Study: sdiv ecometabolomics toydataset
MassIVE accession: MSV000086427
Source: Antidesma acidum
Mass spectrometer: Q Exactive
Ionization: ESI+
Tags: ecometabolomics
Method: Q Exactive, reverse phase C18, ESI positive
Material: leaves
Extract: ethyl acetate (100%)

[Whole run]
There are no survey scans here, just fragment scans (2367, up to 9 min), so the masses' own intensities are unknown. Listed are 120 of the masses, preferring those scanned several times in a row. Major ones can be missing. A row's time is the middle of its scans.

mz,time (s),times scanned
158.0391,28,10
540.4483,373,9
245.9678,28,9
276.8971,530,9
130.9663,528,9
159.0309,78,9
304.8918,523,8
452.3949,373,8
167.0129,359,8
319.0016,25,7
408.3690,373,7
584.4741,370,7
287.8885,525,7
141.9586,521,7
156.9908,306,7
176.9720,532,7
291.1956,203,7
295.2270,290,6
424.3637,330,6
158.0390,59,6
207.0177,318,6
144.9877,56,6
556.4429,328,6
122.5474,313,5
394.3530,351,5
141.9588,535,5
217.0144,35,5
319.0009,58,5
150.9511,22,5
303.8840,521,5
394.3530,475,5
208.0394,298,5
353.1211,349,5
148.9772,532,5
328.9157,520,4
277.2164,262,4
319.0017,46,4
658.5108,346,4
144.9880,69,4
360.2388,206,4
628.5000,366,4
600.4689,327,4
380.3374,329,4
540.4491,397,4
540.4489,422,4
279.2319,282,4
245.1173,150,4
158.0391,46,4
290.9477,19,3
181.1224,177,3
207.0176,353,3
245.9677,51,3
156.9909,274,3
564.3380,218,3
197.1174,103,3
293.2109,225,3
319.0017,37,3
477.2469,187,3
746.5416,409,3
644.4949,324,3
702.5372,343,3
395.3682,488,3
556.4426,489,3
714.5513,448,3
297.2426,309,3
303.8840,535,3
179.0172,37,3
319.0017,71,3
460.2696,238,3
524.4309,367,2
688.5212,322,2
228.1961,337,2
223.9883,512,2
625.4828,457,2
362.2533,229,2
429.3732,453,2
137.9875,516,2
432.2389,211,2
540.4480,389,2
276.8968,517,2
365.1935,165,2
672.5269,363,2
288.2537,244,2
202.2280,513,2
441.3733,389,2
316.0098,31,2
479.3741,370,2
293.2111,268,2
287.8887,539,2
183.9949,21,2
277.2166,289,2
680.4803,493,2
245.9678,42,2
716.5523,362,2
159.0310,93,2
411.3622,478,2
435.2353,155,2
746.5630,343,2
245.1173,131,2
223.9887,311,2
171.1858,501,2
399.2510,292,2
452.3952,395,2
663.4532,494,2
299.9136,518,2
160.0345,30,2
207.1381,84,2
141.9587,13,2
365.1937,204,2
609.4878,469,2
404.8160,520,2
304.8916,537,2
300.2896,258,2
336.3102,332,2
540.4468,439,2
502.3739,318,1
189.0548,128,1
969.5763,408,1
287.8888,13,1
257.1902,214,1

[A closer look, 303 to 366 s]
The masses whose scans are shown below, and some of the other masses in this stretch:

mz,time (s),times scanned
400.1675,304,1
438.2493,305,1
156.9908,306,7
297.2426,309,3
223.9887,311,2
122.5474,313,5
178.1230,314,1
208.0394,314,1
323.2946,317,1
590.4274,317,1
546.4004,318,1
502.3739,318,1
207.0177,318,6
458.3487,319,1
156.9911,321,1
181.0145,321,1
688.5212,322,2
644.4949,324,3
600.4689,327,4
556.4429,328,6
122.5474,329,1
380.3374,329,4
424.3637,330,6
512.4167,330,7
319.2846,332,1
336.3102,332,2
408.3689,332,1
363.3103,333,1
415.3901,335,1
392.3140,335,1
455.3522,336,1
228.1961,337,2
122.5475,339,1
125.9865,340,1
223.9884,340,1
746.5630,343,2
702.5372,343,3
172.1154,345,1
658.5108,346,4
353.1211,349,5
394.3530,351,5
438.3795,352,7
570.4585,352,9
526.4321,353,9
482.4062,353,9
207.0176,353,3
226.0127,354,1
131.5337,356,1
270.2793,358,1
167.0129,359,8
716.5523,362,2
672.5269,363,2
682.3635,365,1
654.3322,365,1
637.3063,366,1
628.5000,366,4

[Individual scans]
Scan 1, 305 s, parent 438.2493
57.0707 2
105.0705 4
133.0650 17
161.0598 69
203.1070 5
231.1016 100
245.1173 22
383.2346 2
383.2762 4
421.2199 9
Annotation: Best ion formula, uncertain: C23H36NO7+.
Peaks:
- 133.0650 = C9H9O+
- 161.0598 = C10H9O2+
- 203.1070 = C13H15O2+
- 231.1016 = C14H15O3+
- 245.1173 = C15H17O3+

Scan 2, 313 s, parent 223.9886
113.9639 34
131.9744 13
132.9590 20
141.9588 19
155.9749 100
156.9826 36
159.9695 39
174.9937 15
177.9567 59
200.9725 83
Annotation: Reads as inorganic or metal-containing ion.

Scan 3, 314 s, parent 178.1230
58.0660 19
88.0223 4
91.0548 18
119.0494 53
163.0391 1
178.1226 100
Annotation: The ion is C11H16NO+. Likely class: Benzene and substituted derivatives.
Chance of each structure for C11H16NO [M]+:
- (3-formylphenyl)methyl-trimethylazanium, C[N+](C)(C)Cc1cccc(C=O)c1 0.34
- (2-formylphenyl)methyl-trimethylazanium, C[N+](C)(C)Cc1ccccc1C=O 0.27
- trimethyl(phenacyl)azanium, C[N+](C)(C)CC(=O)c1ccccc1 0.16
- (4-formylphenyl)methyl-trimethylazanium, C[N+](C)(C)Cc1ccc(C=O)cc1 0.04
- not listed 0.19
Peaks:
- 58.0660 = C3H8N+
- 91.0548 = C7H7+
- 119.0494 = C8H7O+
- 178.1226 = C11H16NO+ precursor

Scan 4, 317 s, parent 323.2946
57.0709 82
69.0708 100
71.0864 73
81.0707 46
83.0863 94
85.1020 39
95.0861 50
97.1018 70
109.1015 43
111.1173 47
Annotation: Level 3: related to FA 18:2, with +C3H6 (+42.0470 Da). That gives C21H38O2 ([M+H]+). Probably C3H6 more (longer chain); the site is not known. The scaffold is a hypothesis.
Peaks:
- 57.0709 = C4H9+
- 69.0708 = C5H9+
- 71.0864 = C5H11+
- 81.0707 = C6H9+
- 83.0863 = C6H11+
- 85.1020 = C6H13+
- 95.0861 = C7H11+
- 97.1018 = C7H13+
- 109.1015 = C8H13+
- 111.1173 = C8H15+

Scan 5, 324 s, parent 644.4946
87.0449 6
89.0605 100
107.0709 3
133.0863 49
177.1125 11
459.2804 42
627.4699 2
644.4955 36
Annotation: C32H70NO11+; most likely C32H66O11 as [M+NH4]+. No structure assigned. Likely class: Organooxygen compounds.
Chance of each structure for C32H66O11 [M+NH4]+:
- CCCCCCCCCCCCOCCOCCOCCOCCOCCOCCOCCOCCOCCOCCO 0.37
- CC(C)CC(C)CC(CC(C)C)OCCOCCOCCOCCOCCOCCOCCOCCOCCOCCO 0.06
- CCCCCCCCCCC(C)OCCOCCOCCOCCOCCOCCOCCOCCOCCOCCO (in silico) 0.04
- not listed 0.53
Peaks:
- 87.0449 = C4H7O2+
- 89.0605 = C4H9O2+
- 133.0863 = C6H13O3+
- 177.1125 = C8H17O4+
- 459.2804 = C20H43O11+
- 644.4955 = C32H70NO11+ precursor

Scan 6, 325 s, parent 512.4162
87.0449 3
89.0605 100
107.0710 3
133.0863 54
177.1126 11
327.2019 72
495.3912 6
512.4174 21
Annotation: C26H58NO8+; most likely C26H54O8 as [M+NH4]+. No structure assigned. Likely class: Organooxygen compounds.
Peaks:
- 89.0605 = C4H9O2+
- 133.0863 = C6H13O3+
- 177.1126 = C8H17O4+
- 327.2019 = C14H31O8+
- 495.3912 = C26H55O8+
- 512.4174 = C26H58NO8+ precursor

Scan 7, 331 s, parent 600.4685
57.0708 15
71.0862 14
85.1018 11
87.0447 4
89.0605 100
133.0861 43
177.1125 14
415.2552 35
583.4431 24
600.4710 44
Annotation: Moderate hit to Polidocanol, CCCCCCCCCCCCOCCOCCOCCOCCOCCOCCOCCOCCOCCO; C30H62O10 as [M+NH4]+. The formula is firmer than the structure. Chain isomers are possible. Class: Organic oxygen compounds / Organooxygen compounds.
Peaks:
- 57.0708 = C4H9+
- 71.0862 = C5H11+
- 85.1018 = C6H13+
- 89.0605 = C4H9O2+
- 133.0861 = C6H13O3+
- 177.1125 = C8H17O4+
- 600.4710 = C30H66NO10+ precursor

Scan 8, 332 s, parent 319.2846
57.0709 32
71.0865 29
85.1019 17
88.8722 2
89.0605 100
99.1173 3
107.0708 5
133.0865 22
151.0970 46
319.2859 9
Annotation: [M+H]+, C18H38O4, CCCCCCCCCCCCOCCOCCOCCO, Triethylene Glycol Monododecyl Ether [level 2] Chain isomers are possible.
Peaks:
- 57.0709 = C4H9+
- 71.0865 = C5H11+
- 85.1019 = C6H13+
- 99.1173 = C7H15+
- 107.0708 = C4H11O3+
- 151.0970 = C6H15O4+
- 319.2859 = C18H39O4+ precursor

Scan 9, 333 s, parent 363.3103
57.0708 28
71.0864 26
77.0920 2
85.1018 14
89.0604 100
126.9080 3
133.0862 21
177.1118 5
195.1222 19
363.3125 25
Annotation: Formula C20H42O5, ion [M+H]+. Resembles 3,6,9,12-Tetraoxatetracosan-1-ol (CCCCCCCCCCCCOCCOCCOCCOCCO) but not peak for peak; possibly an isomer. Chain, branch and double-bond positions are not determined.
Peaks:
- 57.0708 = C4H9+
- 71.0864 = C5H11+
- 85.1018 = C6H13+
- 363.3125 = C20H43O5+ precursor

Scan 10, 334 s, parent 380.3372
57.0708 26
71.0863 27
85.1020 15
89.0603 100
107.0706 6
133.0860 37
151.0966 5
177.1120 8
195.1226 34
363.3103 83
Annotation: Elutes with scan 9, and together they fit one molecule, C20H42O5, as [M+H]+ there and [M+NH4]+ here. Likely 3,6,9,12-Tetraoxatetracosan-1-ol, CCCCCCCCCCCCOCCOCCOCCOCCO or a close isomer (C20H42O5, [M+NH4]+). Likely class: Organooxygen compounds.
Peaks:
- 57.0708 = C4H9+
- 71.0863 = C5H11+
- 85.1020 = C6H13+
- 107.0706 = C4H11O3+
- 151.0966 = C6H15O4+
- 195.1226 = C8H19O5+
- 363.3103 = C20H43O5+

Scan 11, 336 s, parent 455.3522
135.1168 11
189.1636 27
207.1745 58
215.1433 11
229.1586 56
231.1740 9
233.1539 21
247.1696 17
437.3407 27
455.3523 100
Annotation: The ion is C30H47O3+.
Peaks:
- 135.1168 = C10H15+
- 189.1636 = C14H21+
- 207.1745 = C14H23O+
- 215.1433 = C15H19O+
- 229.1586 = C16H21O+
- 231.1740 = C16H23O+
- 233.1539 = C15H21O2+
- 247.1696 = C16H23O2+
- 437.3407 = C30H45O2+
- 455.3523 = C30H47O3+ precursor

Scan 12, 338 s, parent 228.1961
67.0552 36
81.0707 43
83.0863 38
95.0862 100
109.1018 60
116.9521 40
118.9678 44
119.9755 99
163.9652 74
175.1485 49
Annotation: The ion is C13H26NO2+.
Peaks:
- 67.0552 = C5H7+
- 81.0707 = C6H9+
- 83.0863 = C6H11+
- 95.0862 = C7H11+
- 109.1018 = C8H13+
- 175.1485 = C13H19+

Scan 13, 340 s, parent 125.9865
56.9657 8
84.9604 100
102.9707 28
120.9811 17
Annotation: Likely calcium adduct ion: CaC3H4NO2+.

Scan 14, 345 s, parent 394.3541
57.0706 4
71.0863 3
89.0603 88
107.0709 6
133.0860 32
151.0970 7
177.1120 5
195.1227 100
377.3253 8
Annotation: C21H48NO5+; most likely C21H44O5 as [M+NH4]+. No structure assigned. Likely class: Organooxygen compounds.
Peaks:
- 107.0709 = C4H11O3+
- 151.0970 = C6H15O4+
- 195.1227 = C8H19O5+

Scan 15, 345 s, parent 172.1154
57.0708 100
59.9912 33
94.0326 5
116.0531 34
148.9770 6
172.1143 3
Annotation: The ion is C9H18NS+.
Peaks:
- 57.0708 = C4H9+
- 59.9912 = CH2NS+
- 116.0531 = C5H10NS+
- 172.1143 = C9H18NS+ precursor

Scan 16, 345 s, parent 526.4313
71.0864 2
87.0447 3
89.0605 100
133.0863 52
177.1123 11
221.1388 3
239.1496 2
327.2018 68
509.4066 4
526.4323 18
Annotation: C27H60NO8+; most likely C27H56O8 as [M+NH4]+. No structure assigned. Likely class: Organooxygen compounds.
Chance of each structure for C27H56O8 [M+NH4]+:
- CCCCCCCCCCCCCOCCOCCOCCOCCOCCOCCOCCO 0.19
- CCCCCCCCCCCC(C)OCCOCCOCCOCCOCCOCCOCCO (in silico) 0.10
- not listed 0.71
Peaks:
- 327.2018 = C14H31O8+
- 509.4066 = C27H57O8+
- 526.4323 = C27H60NO8+ precursor

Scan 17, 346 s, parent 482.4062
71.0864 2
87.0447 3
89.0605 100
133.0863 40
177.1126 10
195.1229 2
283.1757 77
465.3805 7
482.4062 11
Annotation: C25H56NO7+; most likely C25H52O7 as [M+NH4]+. No structure assigned.
Chance of each structure for C25H52O7 [M+NH4]+:
- CCCCCCCCCCCCCOCCOCCOCCOCCOCCOCCO 0.28
- CCCCCCCCCCCC(C)OCCOCCOCCOCCOCCOCCO (in silico) 0.06
- not listed 0.66
Peaks:
- 283.1757 = C12H27O7+
- 465.3805 = C25H53O7+
- 482.4062 = C25H56NO7+ precursor

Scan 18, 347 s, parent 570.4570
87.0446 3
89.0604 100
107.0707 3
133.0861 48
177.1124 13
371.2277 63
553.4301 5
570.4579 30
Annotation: C29H64NO9+; most likely C29H60O9 as [M+NH4]+. No structure assigned. Likely class: Organooxygen compounds.
Chance of each structure for C29H60O9 [M+NH4]+:
- CCCCCCCCCCCC(C)OCCOCCOCCOCCOCCOCCOCCOCCO 0.26
- CCCCCCCCCCCCCOCCOCCOCCOCCOCCOCCOCCOCCO 0.14
- CCCCCCCCCCC(CC)OCCOCCOCCOCCOCCOCCOCCOCCO (in silico) 0.04
- CCCCCCC(CCCCCC)OCCOCCOCCOCCOCCOCCOCCOCCO (in silico) 0.03
- not listed 0.53
Peaks:
- 89.0604 = C4H9O2+
- 133.0861 = C6H13O3+
- 177.1124 = C8H17O4+
- 371.2277 = C16H35O9+
- 553.4301 = C29H61O9+
- 570.4579 = C29H64NO9+ precursor

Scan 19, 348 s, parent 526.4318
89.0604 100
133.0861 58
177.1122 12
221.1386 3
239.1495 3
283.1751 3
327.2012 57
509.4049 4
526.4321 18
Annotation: C27H60NO8+; most likely C27H56O8 as [M+NH4]+. No structure assigned.
Chance of each structure for C27H56O8 [M+NH4]+:
- CCCCCCCCCCCCCOCCOCCOCCOCCOCCOCCOCCO 0.19
- CCCCCCCCCCCC(C)OCCOCCOCCOCCOCCOCCOCCO (in silico) 0.10
- not listed 0.71
Peaks:
- 327.2012 = C14H31O8+
- 509.4049 = C27H57O8+
- 526.4321 = C27H60NO8+ precursor

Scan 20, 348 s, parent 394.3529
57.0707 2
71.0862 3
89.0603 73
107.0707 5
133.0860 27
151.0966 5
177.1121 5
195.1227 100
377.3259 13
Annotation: C21H48NO5+; most likely C21H44O5 as [M+NH4]+. No structure assigned.
Peaks:
- 107.0707 = C4H11O3+
- 151.0966 = C6H15O4+
- 195.1227 = C8H19O5+
- 377.3259 = C21H45O5+

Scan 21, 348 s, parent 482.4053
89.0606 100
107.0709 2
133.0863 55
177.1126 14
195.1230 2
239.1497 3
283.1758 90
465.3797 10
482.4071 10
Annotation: C25H56NO7+; most likely C25H52O7 as [M+NH4]+. No structure assigned. Likely class: Organooxygen compounds.
Chance of each structure for C25H52O7 [M+NH4]+:
- CCCCCCCCCCCCCOCCOCCOCCOCCOCCOCCO 0.28
- CCCCCCCCCCCC(C)OCCOCCOCCOCCOCCOCCO (in silico) 0.06
- not listed 0.66
Peaks:
- 283.1758 = C12H27O7+
- 465.3797 = C25H53O7+
- 482.4071 = C25H56NO7+ precursor

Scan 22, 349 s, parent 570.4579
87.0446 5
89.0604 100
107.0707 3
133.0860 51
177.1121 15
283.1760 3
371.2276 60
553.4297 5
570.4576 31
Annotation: C29H64NO9+; most likely C29H60O9 as [M+NH4]+. No structure assigned. Likely class: Organooxygen compounds.
Chance of each structure for C29H60O9 [M+NH4]+:
- CCCCCCCCCCCC(C)OCCOCCOCCOCCOCCOCCOCCOCCO 0.26
- CCCCCCCCCCCCCOCCOCCOCCOCCOCCOCCOCCOCCO 0.14
- CCCCCCCCCCC(CC)OCCOCCOCCOCCOCCOCCOCCOCCO (in silico) 0.04
- CCCCCCC(CCCCCC)OCCOCCOCCOCCOCCOCCOCCOCCO (in silico) 0.03
- not listed 0.53
Peaks:
- 87.0446 = C4H7O2+
- 89.0604 = C4H9O2+
- 133.0860 = C6H13O3+
- 177.1121 = C8H17O4+
- 371.2276 = C16H35O9+
- 570.4576 = C29H64NO9+ precursor

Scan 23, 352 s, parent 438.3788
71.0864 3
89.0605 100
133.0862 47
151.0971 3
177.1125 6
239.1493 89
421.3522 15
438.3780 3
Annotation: C23H52NO6+; most likely C23H48O6 as [M+NH4]+. No structure assigned. Likely class: Organooxygen compounds.
Peaks:
- 239.1493 = C10H23O6+
- 421.3522 = C23H49O6+
- 438.3780 = C23H52NO6+ precursor

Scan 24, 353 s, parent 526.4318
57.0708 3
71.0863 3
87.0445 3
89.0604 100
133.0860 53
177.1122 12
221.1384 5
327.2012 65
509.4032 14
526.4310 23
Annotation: C27H60NO8+; most likely C27H56O8 as [M+NH4]+. No structure assigned. Likely class: Organooxygen compounds.
Chance of each structure for C27H56O8 [M+NH4]+:
- CCCCCCCCCCCCCOCCOCCOCCOCCOCCOCCOCCO 0.19
- CCCCCCCCCCCC(C)OCCOCCOCCOCCOCCOCCOCCO (in silico) 0.10
- not listed 0.71
Peaks:
- 327.2012 = C14H31O8+
- 526.4310 = C27H60NO8+ precursor

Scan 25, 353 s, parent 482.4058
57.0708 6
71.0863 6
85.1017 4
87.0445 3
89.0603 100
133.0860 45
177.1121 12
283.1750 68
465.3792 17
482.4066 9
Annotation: C25H56NO7+; most likely C25H52O7 as [M+NH4]+. No structure assigned. Likely class: Organooxygen compounds.
Chance of each structure for C25H52O7 [M+NH4]+:
- CCCCCCCCCCCCCOCCOCCOCCOCCOCCOCCO 0.28
- CCCCCCCCCCCC(C)OCCOCCOCCOCCOCCOCCO (in silico) 0.06
- not listed 0.66
Peaks:
- 57.0708 = C4H9+
- 71.0863 = C5H11+
- 283.1750 = C12H27O7+
- 465.3792 = C25H53O7+
- 482.4066 = C25H56NO7+ precursor

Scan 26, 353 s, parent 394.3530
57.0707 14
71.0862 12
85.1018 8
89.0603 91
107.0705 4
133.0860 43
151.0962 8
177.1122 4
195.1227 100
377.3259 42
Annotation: C21H48NO5+; most likely C21H44O5 as [M+NH4]+. No structure assigned. Likely class: Organooxygen compounds.
Peaks:
- 57.0707 = C4H9+
- 71.0862 = C5H11+
- 85.1018 = C6H13+
- 107.0705 = C4H11O3+
- 151.0962 = C6H15O4+
- 195.1227 = C8H19O5+
- 377.3259 = C21H45O5+

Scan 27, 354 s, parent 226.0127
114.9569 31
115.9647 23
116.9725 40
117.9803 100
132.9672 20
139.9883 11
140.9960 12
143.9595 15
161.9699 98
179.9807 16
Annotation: Reads as inorganic or metal-containing ion.

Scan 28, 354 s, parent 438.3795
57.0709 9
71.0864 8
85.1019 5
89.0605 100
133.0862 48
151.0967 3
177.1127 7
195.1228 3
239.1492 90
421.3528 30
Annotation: C23H52NO6+; most likely C23H48O6 as [M+NH4]+. No structure assigned. Likely class: Organooxygen compounds.
Peaks:
- 57.0709 = C4H9+
- 71.0864 = C5H11+
- 85.1019 = C6H13+
- 239.1492 = C10H23O6+
- 421.3528 = C23H49O6+

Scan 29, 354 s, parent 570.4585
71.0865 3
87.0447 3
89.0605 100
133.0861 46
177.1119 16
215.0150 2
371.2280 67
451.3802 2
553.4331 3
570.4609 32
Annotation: C29H64NO9+; most likely C29H60O9 as [M+NH4]+. No structure assigned. Likely class: Organooxygen compounds.
Chance of each structure for C29H60O9 [M+NH4]+:
- CCCCCCCCCCCC(C)OCCOCCOCCOCCOCCOCCOCCOCCO 0.26
- CCCCCCCCCCCCCOCCOCCOCCOCCOCCOCCOCCOCCO 0.14
- CCCCCCCCCCC(CC)OCCOCCOCCOCCOCCOCCOCCOCCO (in silico) 0.04
- CCCCCCC(CCCCCC)OCCOCCOCCOCCOCCOCCOCCOCCO (in silico) 0.03
- not listed 0.53
Peaks:
- 89.0605 = C4H9O2+
- 133.0861 = C6H13O3+
- 177.1119 = C8H17O4+
- 371.2280 = C16H35O9+
- 570.4609 = C29H64NO9+ precursor

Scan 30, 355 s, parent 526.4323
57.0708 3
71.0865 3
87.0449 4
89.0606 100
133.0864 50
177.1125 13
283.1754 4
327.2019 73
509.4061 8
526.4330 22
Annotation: C27H60NO8+; most likely C27H56O8 as [M+NH4]+. No structure assigned. Likely class: Organooxygen compounds.
Chance of each structure for C27H56O8 [M+NH4]+:
- CCCCCCCCCCCCCOCCOCCOCCOCCOCCOCCOCCO 0.19
- CCCCCCCCCCCC(C)OCCOCCOCCOCCOCCOCCOCCO (in silico) 0.10
- not listed 0.71
Peaks:
- 87.0449 = C4H7O2+
- 327.2019 = C14H31O8+
- 509.4061 = C27H57O8+
- 526.4330 = C27H60NO8+ precursor

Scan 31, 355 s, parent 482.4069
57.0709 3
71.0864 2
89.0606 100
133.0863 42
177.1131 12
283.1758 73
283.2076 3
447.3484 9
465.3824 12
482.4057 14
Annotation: C25H56NO7+; most likely C25H52O7 as [M+NH4]+. No structure assigned. Likely class: Organooxygen compounds.
Chance of each structure for C25H52O7 [M+NH4]+:
- CCCCCCCCCCCCCOCCOCCOCCOCCOCCOCCO 0.28
- CCCCCCCCCCCC(C)OCCOCCOCCOCCOCCOCCO (in silico) 0.06
- not listed 0.66
Peaks:
- 283.1758 = C12H27O7+
- 482.4057 = C25H56NO7+ precursor

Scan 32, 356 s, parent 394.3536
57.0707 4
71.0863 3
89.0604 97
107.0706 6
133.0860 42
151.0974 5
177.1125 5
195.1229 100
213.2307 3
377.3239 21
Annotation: C21H48NO5+; most likely C21H44O5 as [M+NH4]+. No structure assigned. Likely class: Organooxygen compounds.
Peaks:
- 57.0707 = C4H9+
- 107.0706 = C4H11O3+
- 151.0974 = C6H15O4+
- 195.1229 = C8H19O5+

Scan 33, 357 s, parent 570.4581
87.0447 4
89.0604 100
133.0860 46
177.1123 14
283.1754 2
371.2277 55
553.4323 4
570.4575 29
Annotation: C29H64NO9+; most likely C29H60O9 as [M+NH4]+. No structure assigned. Likely class: Organooxygen compounds.
Chance of each structure for C29H60O9 [M+NH4]+:
- CCCCCCCCCCCC(C)OCCOCCOCCOCCOCCOCCOCCOCCO 0.26
- CCCCCCCCCCCCCOCCOCCOCCOCCOCCOCCOCCOCCO 0.14
- CCCCCCCCCCC(CC)OCCOCCOCCOCCOCCOCCOCCOCCO (in silico) 0.04
- CCCCCCC(CCCCCC)OCCOCCOCCOCCOCCOCCOCCOCCO (in silico) 0.03
- not listed 0.53
Peaks:
- 89.0604 = C4H9O2+
- 133.0860 = C6H13O3+
- 177.1123 = C8H17O4+
- 371.2277 = C16H35O9+
- 553.4323 = C29H61O9+
- 570.4575 = C29H64NO9+ precursor

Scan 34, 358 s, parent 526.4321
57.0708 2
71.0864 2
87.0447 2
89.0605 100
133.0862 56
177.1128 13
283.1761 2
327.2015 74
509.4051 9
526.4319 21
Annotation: C27H60NO8+; most likely C27H56O8 as [M+NH4]+. No structure assigned. Likely class: Organooxygen compounds.
Chance of each structure for C27H56O8 [M+NH4]+:
- CCCCCCCCCCCCCOCCOCCOCCOCCOCCOCCOCCO 0.19
- CCCCCCCCCCCC(C)OCCOCCOCCOCCOCCOCCOCCO (in silico) 0.10
- not listed 0.71
Peaks:
- 327.2015 = C14H31O8+
- 509.4051 = C27H57O8+
- 526.4319 = C27H60NO8+ precursor

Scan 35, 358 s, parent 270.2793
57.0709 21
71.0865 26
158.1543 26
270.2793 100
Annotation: C17H36NO+; most likely C17H35NO as [M+H]+. No structure assigned.
Chance of each structure for C17H35NO [M+H]+:
- N,N-bis(2-ethylhexyl)formamide, CCCCC(CC)CN(C=O)CC(CC)CCCC 0.28
- N,N-dioctylformamide, CCCCCCCCN(C=O)CCCCCCCC 0.06
- N-octylnonanamide, CCCCCCCCNC(=O)CCCCCCCC 0.04
- not listed 0.62
Peaks:
- 57.0709 = C4H9+
- 71.0865 = C5H11+
- 158.1543 = C9H20NO+
- 270.2793 = C17H36NO+ precursor

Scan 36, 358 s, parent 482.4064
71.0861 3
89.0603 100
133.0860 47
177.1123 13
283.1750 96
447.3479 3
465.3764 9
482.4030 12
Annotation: C25H56NO7+; most likely C25H52O7 as [M+NH4]+. No structure assigned. Likely class: Organooxygen compounds.
Chance of each structure for C25H52O7 [M+NH4]+:
- CCCCCCCCCCCCCOCCOCCOCCOCCOCCOCCO 0.28
- CCCCCCCCCCCC(C)OCCOCCOCCOCCOCCOCCO (in silico) 0.06
- not listed 0.66
Peaks:
- 283.1750 = C12H27O7+
- 482.4030 = C25H56NO7+ precursor

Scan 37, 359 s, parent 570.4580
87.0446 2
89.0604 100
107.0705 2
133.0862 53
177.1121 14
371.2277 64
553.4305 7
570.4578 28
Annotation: C29H64NO9+; most likely C29H60O9 as [M+NH4]+. No structure assigned.
Chance of each structure for C29H60O9 [M+NH4]+:
- CCCCCCCCCCCC(C)OCCOCCOCCOCCOCCOCCOCCOCCO 0.26
- CCCCCCCCCCCCCOCCOCCOCCOCCOCCOCCOCCOCCO 0.14
- CCCCCCCCCCC(CC)OCCOCCOCCOCCOCCOCCOCCOCCO (in silico) 0.04
- CCCCCCC(CCCCCC)OCCOCCOCCOCCOCCOCCOCCOCCO (in silico) 0.03
- not listed 0.53
Peaks:
- 89.0604 = C4H9O2+
- 133.0862 = C6H13O3+
- 177.1121 = C8H17O4+
- 371.2277 = C16H35O9+
- 553.4305 = C29H61O9+
- 570.4578 = C29H64NO9+ precursor

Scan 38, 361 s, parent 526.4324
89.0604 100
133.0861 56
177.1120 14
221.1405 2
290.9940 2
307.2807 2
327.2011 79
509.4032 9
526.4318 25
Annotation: C27H60NO8+; most likely C27H56O8 as [M+NH4]+. No structure assigned. Likely class: Organooxygen compounds.
Chance of each structure for C27H56O8 [M+NH4]+:
- CCCCCCCCCCCCCOCCOCCOCCOCCOCCOCCOCCO 0.19
- CCCCCCCCCCCC(C)OCCOCCOCCOCCOCCOCCOCCO (in silico) 0.10
- not listed 0.71
Peaks:
- 327.2011 = C14H31O8+
- 526.4318 = C27H60NO8+ precursor

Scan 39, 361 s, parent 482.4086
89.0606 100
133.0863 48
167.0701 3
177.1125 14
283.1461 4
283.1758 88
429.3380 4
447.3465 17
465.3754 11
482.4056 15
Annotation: C25H56NO7+; most likely C25H52O7 as [M+NH4]+. No structure assigned. Likely class: Organooxygen compounds.
Chance of each structure for C25H52O7 [M+NH4]+:
- CCCCCCCCCCCCCOCCOCCOCCOCCOCCOCCO 0.28
- CCCCCCCCCCCC(C)OCCOCCOCCOCCOCCOCCO (in silico) 0.06
- not listed 0.66
Peaks:
- 283.1758 = C12H27O7+
- 482.4056 = C25H56NO7+ precursor

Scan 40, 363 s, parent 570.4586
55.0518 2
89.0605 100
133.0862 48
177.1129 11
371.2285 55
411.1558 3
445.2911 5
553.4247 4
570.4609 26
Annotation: C29H64NO9+; most likely C29H60O9 as [M+NH4]+. No structure assigned. Likely class: Organooxygen compounds.
Chance of each structure for C29H60O9 [M+NH4]+:
- CCCCCCCCCCCC(C)OCCOCCOCCOCCOCCOCCOCCOCCO 0.26
- CCCCCCCCCCCCCOCCOCCOCCOCCOCCOCCOCCOCCO 0.14
- CCCCCCCCCCC(CC)OCCOCCOCCOCCOCCOCCOCCOCCO (in silico) 0.04
- CCCCCCC(CCCCCC)OCCOCCOCCOCCOCCOCCOCCOCCO (in silico) 0.03
- not listed 0.53
Peaks:
- 89.0605 = C4H9O2+
- 133.0862 = C6H13O3+
- 177.1129 = C8H17O4+
- 371.2285 = C16H35O9+
- 570.4609 = C29H64NO9+ precursor

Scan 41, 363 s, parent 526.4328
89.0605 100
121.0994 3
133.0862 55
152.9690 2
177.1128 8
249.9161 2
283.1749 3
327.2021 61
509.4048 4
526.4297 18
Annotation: C27H60NO8+; most likely C27H56O8 as [M+NH4]+. No structure assigned.
Chance of each structure for C27H56O8 [M+NH4]+:
- CCCCCCCCCCCCCOCCOCCOCCOCCOCCOCCOCCO 0.19
- CCCCCCCCCCCC(C)OCCOCCOCCOCCOCCOCCOCCO (in silico) 0.10
- not listed 0.71
Peaks:
- 327.2021 = C14H31O8+
- 526.4297 = C27H60NO8+ precursor

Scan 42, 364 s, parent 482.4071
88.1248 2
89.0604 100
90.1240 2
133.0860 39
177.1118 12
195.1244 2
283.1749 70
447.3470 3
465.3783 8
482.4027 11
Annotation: C25H56NO7+; most likely C25H52O7 as [M+NH4]+. No structure assigned.
Chance of each structure for C25H52O7 [M+NH4]+:
- CCCCCCCCCCCCCOCCOCCOCCOCCOCCOCCO 0.28
- CCCCCCCCCCCC(C)OCCOCCOCCOCCOCCOCCO (in silico) 0.06
- not listed 0.66
Peaks:
- 283.1749 = C12H27O7+
- 465.3783 = C25H53O7+
- 482.4027 = C25H56NO7+ precursor

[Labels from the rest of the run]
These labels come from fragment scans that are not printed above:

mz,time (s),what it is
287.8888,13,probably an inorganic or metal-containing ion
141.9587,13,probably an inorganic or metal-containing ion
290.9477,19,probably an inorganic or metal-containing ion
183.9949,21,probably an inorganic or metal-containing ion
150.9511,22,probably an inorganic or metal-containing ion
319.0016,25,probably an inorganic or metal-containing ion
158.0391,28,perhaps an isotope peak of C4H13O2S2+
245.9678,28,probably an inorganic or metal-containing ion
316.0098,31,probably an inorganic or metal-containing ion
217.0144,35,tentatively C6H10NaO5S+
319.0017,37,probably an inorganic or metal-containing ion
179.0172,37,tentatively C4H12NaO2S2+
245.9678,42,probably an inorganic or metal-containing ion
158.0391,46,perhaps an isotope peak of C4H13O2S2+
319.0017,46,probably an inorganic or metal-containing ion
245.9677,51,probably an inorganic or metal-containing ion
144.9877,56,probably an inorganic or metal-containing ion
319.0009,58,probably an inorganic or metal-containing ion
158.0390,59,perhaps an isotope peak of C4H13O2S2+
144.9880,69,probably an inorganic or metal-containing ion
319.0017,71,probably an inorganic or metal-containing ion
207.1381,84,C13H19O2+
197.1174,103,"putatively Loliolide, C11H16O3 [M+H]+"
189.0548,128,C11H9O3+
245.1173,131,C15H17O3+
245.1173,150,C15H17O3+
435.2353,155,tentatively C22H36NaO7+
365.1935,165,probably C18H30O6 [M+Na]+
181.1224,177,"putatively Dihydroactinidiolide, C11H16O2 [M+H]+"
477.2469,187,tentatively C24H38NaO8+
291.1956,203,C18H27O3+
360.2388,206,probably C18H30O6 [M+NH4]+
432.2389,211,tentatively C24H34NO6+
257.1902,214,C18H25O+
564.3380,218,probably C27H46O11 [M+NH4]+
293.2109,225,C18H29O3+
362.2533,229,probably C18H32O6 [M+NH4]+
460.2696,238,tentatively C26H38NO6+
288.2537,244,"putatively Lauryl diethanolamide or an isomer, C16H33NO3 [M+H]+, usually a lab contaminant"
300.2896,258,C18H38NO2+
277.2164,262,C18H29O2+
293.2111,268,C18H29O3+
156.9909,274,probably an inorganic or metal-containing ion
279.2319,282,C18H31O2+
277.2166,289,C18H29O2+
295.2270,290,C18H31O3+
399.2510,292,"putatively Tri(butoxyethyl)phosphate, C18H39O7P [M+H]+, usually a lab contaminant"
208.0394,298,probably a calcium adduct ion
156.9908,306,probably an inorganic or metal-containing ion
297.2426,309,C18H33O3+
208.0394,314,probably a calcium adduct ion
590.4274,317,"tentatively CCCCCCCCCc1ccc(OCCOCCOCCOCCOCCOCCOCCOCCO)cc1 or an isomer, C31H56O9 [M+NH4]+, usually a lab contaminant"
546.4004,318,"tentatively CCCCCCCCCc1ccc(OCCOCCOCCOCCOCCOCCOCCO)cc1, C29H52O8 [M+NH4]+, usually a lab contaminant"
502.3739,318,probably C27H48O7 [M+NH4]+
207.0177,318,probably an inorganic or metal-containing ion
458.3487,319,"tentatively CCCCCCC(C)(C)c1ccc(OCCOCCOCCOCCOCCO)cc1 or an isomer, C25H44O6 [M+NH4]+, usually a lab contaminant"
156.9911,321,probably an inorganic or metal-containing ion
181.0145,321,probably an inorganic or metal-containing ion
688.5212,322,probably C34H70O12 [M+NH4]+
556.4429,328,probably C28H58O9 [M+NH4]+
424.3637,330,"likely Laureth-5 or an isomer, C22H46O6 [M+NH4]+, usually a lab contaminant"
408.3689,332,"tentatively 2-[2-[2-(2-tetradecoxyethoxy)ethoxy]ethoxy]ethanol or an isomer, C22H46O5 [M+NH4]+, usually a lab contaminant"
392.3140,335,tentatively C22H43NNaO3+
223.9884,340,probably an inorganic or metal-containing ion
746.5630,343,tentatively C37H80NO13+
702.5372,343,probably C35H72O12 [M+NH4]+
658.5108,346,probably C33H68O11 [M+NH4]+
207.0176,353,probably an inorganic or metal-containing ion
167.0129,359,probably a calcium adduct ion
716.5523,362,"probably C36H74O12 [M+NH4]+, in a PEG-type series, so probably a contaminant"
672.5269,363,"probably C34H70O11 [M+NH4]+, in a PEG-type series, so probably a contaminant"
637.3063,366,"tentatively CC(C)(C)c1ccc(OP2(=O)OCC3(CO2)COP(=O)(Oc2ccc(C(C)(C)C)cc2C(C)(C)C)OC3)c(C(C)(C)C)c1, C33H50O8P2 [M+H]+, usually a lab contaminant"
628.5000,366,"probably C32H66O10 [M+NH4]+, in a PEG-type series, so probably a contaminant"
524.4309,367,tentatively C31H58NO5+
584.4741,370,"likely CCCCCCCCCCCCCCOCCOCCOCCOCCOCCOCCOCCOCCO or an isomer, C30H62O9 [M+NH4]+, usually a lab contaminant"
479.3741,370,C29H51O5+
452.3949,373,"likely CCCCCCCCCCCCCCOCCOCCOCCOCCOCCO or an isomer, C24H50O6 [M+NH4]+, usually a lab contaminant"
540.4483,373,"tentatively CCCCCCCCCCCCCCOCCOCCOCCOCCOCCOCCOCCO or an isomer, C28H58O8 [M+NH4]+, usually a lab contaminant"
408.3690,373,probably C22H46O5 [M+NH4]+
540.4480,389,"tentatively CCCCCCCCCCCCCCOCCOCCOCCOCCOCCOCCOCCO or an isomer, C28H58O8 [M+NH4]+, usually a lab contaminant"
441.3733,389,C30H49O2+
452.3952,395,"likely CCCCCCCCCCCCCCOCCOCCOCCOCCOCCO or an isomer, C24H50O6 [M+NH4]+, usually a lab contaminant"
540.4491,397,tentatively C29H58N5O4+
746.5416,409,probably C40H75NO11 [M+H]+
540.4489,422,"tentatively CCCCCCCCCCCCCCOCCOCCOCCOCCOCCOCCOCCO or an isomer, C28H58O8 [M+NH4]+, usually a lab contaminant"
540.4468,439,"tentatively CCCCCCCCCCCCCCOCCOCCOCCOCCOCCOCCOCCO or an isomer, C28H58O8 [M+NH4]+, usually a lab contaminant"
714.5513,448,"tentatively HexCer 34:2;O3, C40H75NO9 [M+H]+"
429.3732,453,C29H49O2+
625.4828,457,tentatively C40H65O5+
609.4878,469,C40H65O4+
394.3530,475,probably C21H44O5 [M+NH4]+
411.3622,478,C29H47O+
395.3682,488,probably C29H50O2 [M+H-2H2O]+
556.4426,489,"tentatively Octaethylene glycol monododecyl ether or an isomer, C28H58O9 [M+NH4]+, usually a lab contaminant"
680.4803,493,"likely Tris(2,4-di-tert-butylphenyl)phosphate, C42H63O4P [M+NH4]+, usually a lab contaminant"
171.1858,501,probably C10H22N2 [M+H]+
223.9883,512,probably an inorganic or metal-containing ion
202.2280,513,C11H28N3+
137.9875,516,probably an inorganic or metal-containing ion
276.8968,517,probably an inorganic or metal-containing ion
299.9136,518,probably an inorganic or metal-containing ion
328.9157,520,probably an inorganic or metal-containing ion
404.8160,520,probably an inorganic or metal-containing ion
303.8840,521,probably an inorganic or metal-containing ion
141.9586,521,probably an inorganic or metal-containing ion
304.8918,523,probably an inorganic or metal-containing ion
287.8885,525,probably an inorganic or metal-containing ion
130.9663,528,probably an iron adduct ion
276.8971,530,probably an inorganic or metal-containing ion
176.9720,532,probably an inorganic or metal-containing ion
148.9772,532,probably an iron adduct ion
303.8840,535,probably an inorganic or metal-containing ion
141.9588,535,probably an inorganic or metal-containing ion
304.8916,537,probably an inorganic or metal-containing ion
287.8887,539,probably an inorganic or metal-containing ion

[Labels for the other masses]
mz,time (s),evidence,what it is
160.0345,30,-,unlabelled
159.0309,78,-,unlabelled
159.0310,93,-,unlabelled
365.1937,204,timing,probably [M+Na]+ of the molecule that gives 360.2388 (C18H30O6)
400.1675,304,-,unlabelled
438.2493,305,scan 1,tentatively C23H36NO7+
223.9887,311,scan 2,probably an inorganic or metal-containing ion
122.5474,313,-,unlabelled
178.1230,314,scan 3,C11H16NO+
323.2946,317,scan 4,probably C21H38O2 [M+H]+
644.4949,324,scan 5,probably C32H66O11 [M+NH4]+
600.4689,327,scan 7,"tentatively Polidocanol or an isomer, C30H62O10 [M+NH4]+, usually a lab contaminant"
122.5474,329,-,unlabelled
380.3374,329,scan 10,"likely 3,6,9,12-Tetraoxatetracosan-1-ol or an isomer, C20H42O5 [M+NH4]+, usually a lab contaminant"
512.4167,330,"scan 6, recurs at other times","probably C26H54O8 [M+NH4]+ (perhaps background, or a peak's tail)"
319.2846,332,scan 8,"putatively Triethylene Glycol Monododecyl Ether or an isomer, C18H38O4 [M+H]+, usually a lab contaminant"
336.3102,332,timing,"probably [M+NH4]+ of the molecule that gives 319.2846 (putatively Triethylene Glycol Monododecyl Ether or an isomer), usually a lab contaminant"
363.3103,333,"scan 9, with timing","probably [M+H]+ of the molecule that gives 380.3374 (likely 3,6,9,12-Tetraoxatetracosan-1-ol or an isomer), usually a lab contaminant"
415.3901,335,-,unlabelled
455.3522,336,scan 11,C30H47O3+
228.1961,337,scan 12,C13H26NO2+
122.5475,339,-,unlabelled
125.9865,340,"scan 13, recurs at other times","probably a calcium adduct ion (perhaps background, or a peak's tail)"
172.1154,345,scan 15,C9H18NS+
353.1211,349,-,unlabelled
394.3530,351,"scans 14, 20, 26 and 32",probably C21H44O5 [M+NH4]+
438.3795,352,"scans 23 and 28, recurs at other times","probably C23H48O6 [M+NH4]+ (perhaps background, or a peak's tail)"
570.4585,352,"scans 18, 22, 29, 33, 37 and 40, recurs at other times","probably C29H60O9 [M+NH4]+ (perhaps background, or a peak's tail)"
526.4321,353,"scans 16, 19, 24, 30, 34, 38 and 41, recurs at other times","probably C27H56O8 [M+NH4]+ (perhaps background, or a peak's tail)"
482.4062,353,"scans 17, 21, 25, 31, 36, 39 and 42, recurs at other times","probably C25H52O7 [M+NH4]+ (perhaps background, or a peak's tail)"
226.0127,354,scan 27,probably an inorganic or metal-containing ion
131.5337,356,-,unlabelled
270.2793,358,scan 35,probably C17H35NO [M+H]+
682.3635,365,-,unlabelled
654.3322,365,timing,"probably [M+NH4]+ of the molecule that gives 637.3063 (C33H50O8P2), usually a lab contaminant"
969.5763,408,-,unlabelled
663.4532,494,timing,"probably [M+H]+ of the molecule that gives 680.4803 (likely Tris(2,4-di-tert-butylphenyl)phosphate), usually a lab contaminant"

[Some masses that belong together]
- At 206 s, 2 masses probably come from one molecule, C18H30O6: 360.2388 [M+NH4]+ and 365.1937 [M+Na]+.
- At 329 s, 2 masses probably come from one molecule, likely 3,6,9,12-Tetraoxatetracosan-1-ol or an isomer (C20H42O5), usually a lab contaminant: 380.3374 [M+NH4]+ and 363.3103 [M+H]+.
- At 332 s, 2 masses probably come from one molecule, putatively Triethylene Glycol Monododecyl Ether or an isomer (C18H38O4), usually a lab contaminant: 319.2846 [M+H]+ and 336.3102 [M+NH4]+.
- At 366 s, 2 masses probably come from one molecule, tentatively CC(C)(C)c1ccc(OP2(=O)OCC3(CO2)COP(=O)(Oc2ccc(C(C)(C)C)cc2C(C)(C)C)OC3)c(C(C)(C)C)c1 (C33H50O8P2), usually a lab contaminant: 637.3063 [M+H]+ and 654.3322 [M+NH4]+.
- At 493 s, 2 masses probably come from one molecule, likely Tris(2,4-di-tert-butylphenyl)phosphate (C42H63O4P), usually a lab contaminant: 680.4803 [M+NH4]+ and 663.4532 [M+H]+.